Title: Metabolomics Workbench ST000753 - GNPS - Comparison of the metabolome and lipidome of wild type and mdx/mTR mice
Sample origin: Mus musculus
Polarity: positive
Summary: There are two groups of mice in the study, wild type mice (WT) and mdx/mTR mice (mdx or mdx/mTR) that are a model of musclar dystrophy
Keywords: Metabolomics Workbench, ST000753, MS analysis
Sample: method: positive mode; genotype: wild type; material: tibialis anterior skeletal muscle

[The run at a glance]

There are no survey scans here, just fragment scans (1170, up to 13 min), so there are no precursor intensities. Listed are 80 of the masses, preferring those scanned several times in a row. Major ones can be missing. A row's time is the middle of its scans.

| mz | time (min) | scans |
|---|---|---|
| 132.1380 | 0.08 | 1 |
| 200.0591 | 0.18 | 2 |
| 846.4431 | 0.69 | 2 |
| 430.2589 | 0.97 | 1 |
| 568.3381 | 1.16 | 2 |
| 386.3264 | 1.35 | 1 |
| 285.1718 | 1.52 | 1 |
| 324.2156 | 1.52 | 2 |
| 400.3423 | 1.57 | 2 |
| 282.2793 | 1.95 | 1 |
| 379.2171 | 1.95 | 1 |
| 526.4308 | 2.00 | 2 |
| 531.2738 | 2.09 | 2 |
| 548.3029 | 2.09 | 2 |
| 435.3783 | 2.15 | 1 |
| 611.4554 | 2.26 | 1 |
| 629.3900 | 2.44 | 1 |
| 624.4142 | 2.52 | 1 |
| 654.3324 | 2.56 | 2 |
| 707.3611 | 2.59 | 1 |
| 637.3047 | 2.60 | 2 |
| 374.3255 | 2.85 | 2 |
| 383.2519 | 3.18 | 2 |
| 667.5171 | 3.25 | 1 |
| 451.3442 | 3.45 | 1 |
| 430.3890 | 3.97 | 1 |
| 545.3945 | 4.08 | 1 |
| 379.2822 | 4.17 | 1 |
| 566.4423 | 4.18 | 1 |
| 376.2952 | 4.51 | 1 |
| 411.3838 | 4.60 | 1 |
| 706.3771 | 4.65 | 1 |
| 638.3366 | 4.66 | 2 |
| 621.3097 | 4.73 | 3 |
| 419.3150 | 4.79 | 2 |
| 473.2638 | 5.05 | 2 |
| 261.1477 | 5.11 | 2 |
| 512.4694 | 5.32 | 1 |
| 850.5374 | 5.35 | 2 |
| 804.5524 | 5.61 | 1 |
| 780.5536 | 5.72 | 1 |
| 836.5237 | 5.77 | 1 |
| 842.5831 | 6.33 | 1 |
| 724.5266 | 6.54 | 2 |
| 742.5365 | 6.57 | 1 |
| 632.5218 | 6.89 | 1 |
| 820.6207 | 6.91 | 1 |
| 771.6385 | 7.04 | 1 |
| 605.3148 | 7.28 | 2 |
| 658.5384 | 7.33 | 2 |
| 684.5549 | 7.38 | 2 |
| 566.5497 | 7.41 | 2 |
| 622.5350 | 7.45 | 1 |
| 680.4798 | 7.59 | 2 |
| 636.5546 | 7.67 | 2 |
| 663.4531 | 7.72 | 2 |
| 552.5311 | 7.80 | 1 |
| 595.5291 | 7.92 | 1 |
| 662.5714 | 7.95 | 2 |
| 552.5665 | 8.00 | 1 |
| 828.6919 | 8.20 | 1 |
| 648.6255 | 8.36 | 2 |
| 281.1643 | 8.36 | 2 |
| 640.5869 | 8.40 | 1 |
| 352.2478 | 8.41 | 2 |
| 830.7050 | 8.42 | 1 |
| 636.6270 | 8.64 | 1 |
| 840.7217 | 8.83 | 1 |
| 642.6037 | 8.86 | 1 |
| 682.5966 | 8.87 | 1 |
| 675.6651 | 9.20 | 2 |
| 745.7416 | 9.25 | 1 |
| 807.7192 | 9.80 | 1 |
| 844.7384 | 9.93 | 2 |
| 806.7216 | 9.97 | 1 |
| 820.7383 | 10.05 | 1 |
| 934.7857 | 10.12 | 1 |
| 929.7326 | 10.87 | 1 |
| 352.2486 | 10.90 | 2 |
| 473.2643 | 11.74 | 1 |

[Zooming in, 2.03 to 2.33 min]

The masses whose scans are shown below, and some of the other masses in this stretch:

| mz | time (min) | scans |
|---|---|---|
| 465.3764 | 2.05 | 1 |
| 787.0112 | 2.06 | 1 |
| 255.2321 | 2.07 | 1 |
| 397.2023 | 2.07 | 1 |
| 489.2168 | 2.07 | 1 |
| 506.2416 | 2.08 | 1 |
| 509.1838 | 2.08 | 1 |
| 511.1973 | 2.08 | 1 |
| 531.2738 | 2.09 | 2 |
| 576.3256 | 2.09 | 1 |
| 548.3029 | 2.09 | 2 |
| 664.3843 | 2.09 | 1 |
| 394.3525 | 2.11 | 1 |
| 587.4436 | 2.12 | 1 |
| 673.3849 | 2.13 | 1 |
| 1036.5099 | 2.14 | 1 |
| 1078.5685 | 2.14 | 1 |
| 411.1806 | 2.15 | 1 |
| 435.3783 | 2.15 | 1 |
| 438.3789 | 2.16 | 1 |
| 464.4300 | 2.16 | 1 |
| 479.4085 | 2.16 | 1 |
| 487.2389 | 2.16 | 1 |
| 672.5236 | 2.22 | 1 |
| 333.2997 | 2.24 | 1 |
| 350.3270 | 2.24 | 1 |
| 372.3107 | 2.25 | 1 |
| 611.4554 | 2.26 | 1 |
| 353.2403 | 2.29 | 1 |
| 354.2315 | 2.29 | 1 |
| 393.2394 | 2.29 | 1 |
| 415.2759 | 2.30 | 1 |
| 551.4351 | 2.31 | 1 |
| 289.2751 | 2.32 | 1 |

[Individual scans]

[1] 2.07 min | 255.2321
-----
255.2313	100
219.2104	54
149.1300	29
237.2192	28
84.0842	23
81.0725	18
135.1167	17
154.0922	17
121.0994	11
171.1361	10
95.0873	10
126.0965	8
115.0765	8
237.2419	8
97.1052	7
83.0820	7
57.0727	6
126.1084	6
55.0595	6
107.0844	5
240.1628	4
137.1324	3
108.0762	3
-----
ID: Ion C16H31O2+, likely [M+H]+ of C16H30O2; structure open.

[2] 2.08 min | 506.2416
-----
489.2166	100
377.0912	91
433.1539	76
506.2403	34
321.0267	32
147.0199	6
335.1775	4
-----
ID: Ion C23H42NO7P2+, likely [M+NH4]+ of C23H38O7P2; structure open.
Structure candidates for C23H38O7P2 [M+NH4]+, most likely first:
- CC(C)(C)c1cc(C(C)(C)C)c(OP2OCC3(CO2)COP(=O)(O)OC3)c(C(C)(C)C)c1 (in silico) (0.18)
- other (0.82)
Assigned peaks:
- 147.0199 C5H8O3P+
- 321.0267 C11H15O7P2+ (C12H27N lost)
- 335.1775 C19H28O3P+
- 377.0912 C15H23O7P2+ (C8H19N lost)
- 433.1539 C19H31O7P2+ (C4H11N lost)
- 489.2166 C23H39O7P2+ (NH3 lost)
- 506.2403 C23H42NO7P2+ precursor

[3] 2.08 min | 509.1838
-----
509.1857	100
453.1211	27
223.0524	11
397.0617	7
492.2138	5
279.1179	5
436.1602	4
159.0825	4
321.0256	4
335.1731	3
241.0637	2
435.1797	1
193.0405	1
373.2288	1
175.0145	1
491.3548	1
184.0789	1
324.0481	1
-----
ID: Likely metal adduct ion.

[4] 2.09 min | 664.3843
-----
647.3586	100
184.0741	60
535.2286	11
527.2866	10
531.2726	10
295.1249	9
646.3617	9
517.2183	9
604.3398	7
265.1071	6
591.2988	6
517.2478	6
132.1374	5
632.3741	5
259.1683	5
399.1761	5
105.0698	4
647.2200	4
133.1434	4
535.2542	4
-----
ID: Losses from the precursor: NH3 to 647.3586. Small ions: 132.1374 C7H18NO+.

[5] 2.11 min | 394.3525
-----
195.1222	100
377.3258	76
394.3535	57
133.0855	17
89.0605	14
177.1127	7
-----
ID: Ion C21H48NO5+, likely [M+NH4]+ of C21H44O5; structure open. Class: Organooxygen compounds.
Structure candidates for C21H44O5 [M+NH4]+, most likely first:
- 2-[2-[2-(2-tridecoxyethoxy)ethoxy]ethoxy]ethanol, CCCCCCCCCCCCCOCCOCCOCCOCCO (0.26)
- 2-[2-[2-[2-(11-methyldodecoxy)ethoxy]ethoxy]ethoxy]ethanol, CC(C)CCCCCCCCCCOCCOCCOCCOCCO (0.03)
- other (0.71)
Assigned peaks:
- 195.1222 C8H19O5+ (C13H29N lost)
- 377.3258 C21H45O5+ (NH3 lost)
- 394.3535 C21H48NO5+ precursor

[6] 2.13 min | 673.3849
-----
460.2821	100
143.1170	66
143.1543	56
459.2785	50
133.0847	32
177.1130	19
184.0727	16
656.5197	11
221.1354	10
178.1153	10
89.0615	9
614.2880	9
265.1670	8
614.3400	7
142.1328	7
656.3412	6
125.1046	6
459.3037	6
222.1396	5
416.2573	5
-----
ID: Small ions: 143.1543 C8H19N2+, 142.1328 C7H16N3+.

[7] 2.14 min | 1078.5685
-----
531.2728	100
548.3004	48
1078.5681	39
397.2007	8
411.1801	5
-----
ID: Ion formula probably C66H80NO12+. Another ion of the same compound would help confirm this. Much of the strong signal is not assigned to this ion.

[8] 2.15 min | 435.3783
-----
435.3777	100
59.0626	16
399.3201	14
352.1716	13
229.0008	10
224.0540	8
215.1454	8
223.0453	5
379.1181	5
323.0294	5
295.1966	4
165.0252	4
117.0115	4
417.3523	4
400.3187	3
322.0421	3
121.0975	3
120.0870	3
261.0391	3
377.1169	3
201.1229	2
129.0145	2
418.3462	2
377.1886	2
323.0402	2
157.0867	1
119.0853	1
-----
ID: Ion formula C23H51N2O5+; adduct and structure open. Another ion of the same compound would help confirm this.

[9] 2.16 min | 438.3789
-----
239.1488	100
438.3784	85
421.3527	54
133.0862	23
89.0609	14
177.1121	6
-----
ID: Ion C23H52NO6+, likely [M+NH4]+ of C23H48O6; structure open. Class: Organooxygen compounds.
Structure candidates for C23H48O6 [M+NH4]+, most likely first:
- 2-[2-[2-[2-(2-tridecoxyethoxy)ethoxy]ethoxy]ethoxy]ethanol, CCCCCCCCCCCCCOCCOCCOCCOCCOCCO (0.20)
- CCCCCCCCCCCC(C)OCCOCCOCCOCCOCCO (in silico) (0.08)
- CC(C)CC(C)CCCC(C)CCOCCOCCOCCOCCOCCO (0.03)
- other (0.69)
Assigned peaks:
- 239.1488 C10H23O6+ (C13H29N lost)
- 421.3527 C23H49O6+ (NH3 lost)
- 438.3784 C23H52NO6+ precursor

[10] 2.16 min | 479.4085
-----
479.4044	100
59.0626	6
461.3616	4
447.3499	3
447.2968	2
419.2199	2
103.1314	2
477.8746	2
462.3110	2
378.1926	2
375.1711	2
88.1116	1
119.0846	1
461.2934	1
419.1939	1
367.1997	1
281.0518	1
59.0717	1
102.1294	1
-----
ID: Ion formula probably C25H55N2O6+. Another ion of the same compound would help confirm this.

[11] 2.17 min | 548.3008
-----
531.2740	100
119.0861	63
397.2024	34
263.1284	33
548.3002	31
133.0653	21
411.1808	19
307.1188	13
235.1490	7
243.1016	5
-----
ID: Ion formula probably C33H42NO6+.
Assigned peaks:
- 119.0861 C9H11+
- 133.0653 C9H9O+
- 235.1490 C18H19+
- 243.1016 C15H15O3+
- 263.1284 C15H19O4+
- 307.1188 C16H19O6+
- 411.1808 C24H27O6+ (C9H15N lost)
- 531.2740 C33H39O6+ (NH3 lost)
- 548.3002 C33H42NO6+ precursor

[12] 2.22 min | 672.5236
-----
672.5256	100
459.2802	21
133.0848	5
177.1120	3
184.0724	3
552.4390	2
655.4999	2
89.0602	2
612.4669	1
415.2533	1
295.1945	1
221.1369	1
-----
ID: Ion C34H74NO11+, likely [M+NH4]+ of C34H70O11; structure open. Class: Organooxygen compounds.
Structure candidates for C34H70O11 [M+NH4]+, most likely first:
- CCCCCCCCCCCCCCOCCOCCOCCOCCOCCOCCOCCOCCOCCOCCO (0.35)
- CCCCCCCCCCCCC(C)OCCOCCOCCOCCOCCOCCOCCOCCOCCOCCO (in silico) (0.05)
- other (0.60)
Assigned peaks:
- 89.0602 C4H9O2+
- 133.0848 C6H13O3+
- 177.1120 C8H17O4+
- 221.1369 C10H21O5+
- 415.2533 C18H39O10+
- 459.2802 C20H43O11+
- 552.4390 C33H60O6+•
- 612.4669 C31H66NO10+ (C3H8O lost)
- 655.4999 C34H71O11+ (NH3 lost)
- 672.5256 C34H74NO11+ precursor

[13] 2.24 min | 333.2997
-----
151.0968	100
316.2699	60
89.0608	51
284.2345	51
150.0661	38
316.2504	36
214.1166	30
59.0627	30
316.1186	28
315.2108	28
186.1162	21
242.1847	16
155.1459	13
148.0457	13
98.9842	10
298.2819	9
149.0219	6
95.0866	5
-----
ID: Ion formula probably C19H41O4+. A better scan would help confirm this.

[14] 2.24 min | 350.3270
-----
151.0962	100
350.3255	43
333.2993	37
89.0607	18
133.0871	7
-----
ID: Tentatively 2-[2-(2-tridecoxyethoxy)ethoxy]ethanol, CCCCCCCCCCCCCOCCOCCOCCO or a related isomer (C19H40O4, [M+NH4]+). Class: Organooxygen compounds.
Assigned peaks:
- 151.0962 C6H15O4+ (C13H29N lost)
- 333.2993 C19H41O4+ (NH3 lost)
- 350.3255 C19H44NO4+ precursor

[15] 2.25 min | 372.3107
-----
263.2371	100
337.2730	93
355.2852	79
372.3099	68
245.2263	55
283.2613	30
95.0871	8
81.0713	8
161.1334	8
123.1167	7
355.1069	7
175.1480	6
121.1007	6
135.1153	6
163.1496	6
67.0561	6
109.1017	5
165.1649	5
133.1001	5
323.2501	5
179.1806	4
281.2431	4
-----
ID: Ion formula C21H42NO4+; adduct and structure open. Class: Fatty Acyls.
Assigned peaks:
- 109.1017 C8H13+
- 121.1007 C9H13+
- 123.1167 C9H15+
- 133.1001 C10H13+
- 175.1480 C13H19+
- 245.2263 C18H29+
- 263.2371 C18H31O+
- 283.2613 C18H35O2+ (C3H7NO2 lost)
- 337.2730 C21H37O3+ (H2O + NH3 lost)
- 355.2852 C21H39O4+ (NH3 lost)
- 372.3099 C21H42NO4+ precursor

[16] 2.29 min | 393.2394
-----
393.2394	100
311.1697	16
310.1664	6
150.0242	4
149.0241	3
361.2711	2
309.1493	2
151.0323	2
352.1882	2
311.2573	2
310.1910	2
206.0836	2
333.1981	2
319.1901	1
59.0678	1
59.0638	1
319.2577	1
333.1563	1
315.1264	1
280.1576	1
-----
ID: Ion formula C21H38KO4+; adduct and structure open. Another ion of the same compound would help confirm this.

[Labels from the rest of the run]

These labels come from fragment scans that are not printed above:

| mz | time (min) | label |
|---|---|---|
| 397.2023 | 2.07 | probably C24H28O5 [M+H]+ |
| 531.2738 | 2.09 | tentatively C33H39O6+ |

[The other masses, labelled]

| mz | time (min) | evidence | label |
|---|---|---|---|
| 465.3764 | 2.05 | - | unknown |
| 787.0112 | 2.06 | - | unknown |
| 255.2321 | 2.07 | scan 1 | probably C16H30O2 [M+H]+ |
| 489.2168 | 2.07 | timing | probably [M+H]+ of the molecule that gives 506.2416 (C23H38O7P2) |
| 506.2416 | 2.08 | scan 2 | probably C23H38O7P2 [M+NH4]+ |
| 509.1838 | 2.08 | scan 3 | probably a metal adduct ion |
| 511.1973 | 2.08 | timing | probably [M+Na]+ of the molecule that gives 506.2416 (C23H38O7P2) |
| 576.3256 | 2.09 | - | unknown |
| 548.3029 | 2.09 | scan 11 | tentatively C33H42NO6+ |
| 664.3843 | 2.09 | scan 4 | unknown |
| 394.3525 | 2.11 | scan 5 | probably C21H44O5 [M+NH4]+, in a PEG-type series, so probably a contaminant |
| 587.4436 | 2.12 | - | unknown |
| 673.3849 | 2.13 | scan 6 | unknown |
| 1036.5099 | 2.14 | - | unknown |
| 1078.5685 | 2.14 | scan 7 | tentatively C66H80NO12+ (the spectrum may be mixed) |
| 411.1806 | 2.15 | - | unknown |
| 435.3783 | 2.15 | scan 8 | probably C23H51N2O5+ |
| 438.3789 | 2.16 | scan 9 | probably C23H48O6 [M+NH4]+, in a PEG-type series, so probably a contaminant |
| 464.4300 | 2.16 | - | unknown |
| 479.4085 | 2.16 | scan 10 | tentatively C25H55N2O6+ |
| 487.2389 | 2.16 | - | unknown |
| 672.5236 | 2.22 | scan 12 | probably C34H70O11 [M+NH4]+ |
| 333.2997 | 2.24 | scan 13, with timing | probably [M+H]+ of the molecule that gives 350.3270 (tentatively 2-[2-(2-tridecoxyethoxy)ethoxy]ethanol or an isomer), usually a lab contaminant |
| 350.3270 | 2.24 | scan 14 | tentatively 2-[2-(2-tridecoxyethoxy)ethoxy]ethanol or an isomer, C19H40O4 [M+NH4]+, usually a lab contaminant |
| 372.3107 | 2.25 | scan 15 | C21H42NO4+ |
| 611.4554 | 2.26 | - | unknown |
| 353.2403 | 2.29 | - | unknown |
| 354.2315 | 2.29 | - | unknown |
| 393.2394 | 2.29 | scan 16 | probably C21H38KO4+ |
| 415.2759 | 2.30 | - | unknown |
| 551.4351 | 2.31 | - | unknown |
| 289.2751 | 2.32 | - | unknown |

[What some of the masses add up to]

- At 2.08 min, 3 masses probably come from one molecule, C23H38O7P2: 506.2416 [M+NH4]+, 489.2168 [M+H]+ and 511.1973 [M+Na]+.
- At 2.24 min, 2 masses probably come from one molecule, tentatively 2-[2-(2-tridecoxyethoxy)ethoxy]ethanol or an isomer (C19H40O4), usually a lab contaminant: 350.3270 [M+NH4]+ and 333.2997 [M+H]+.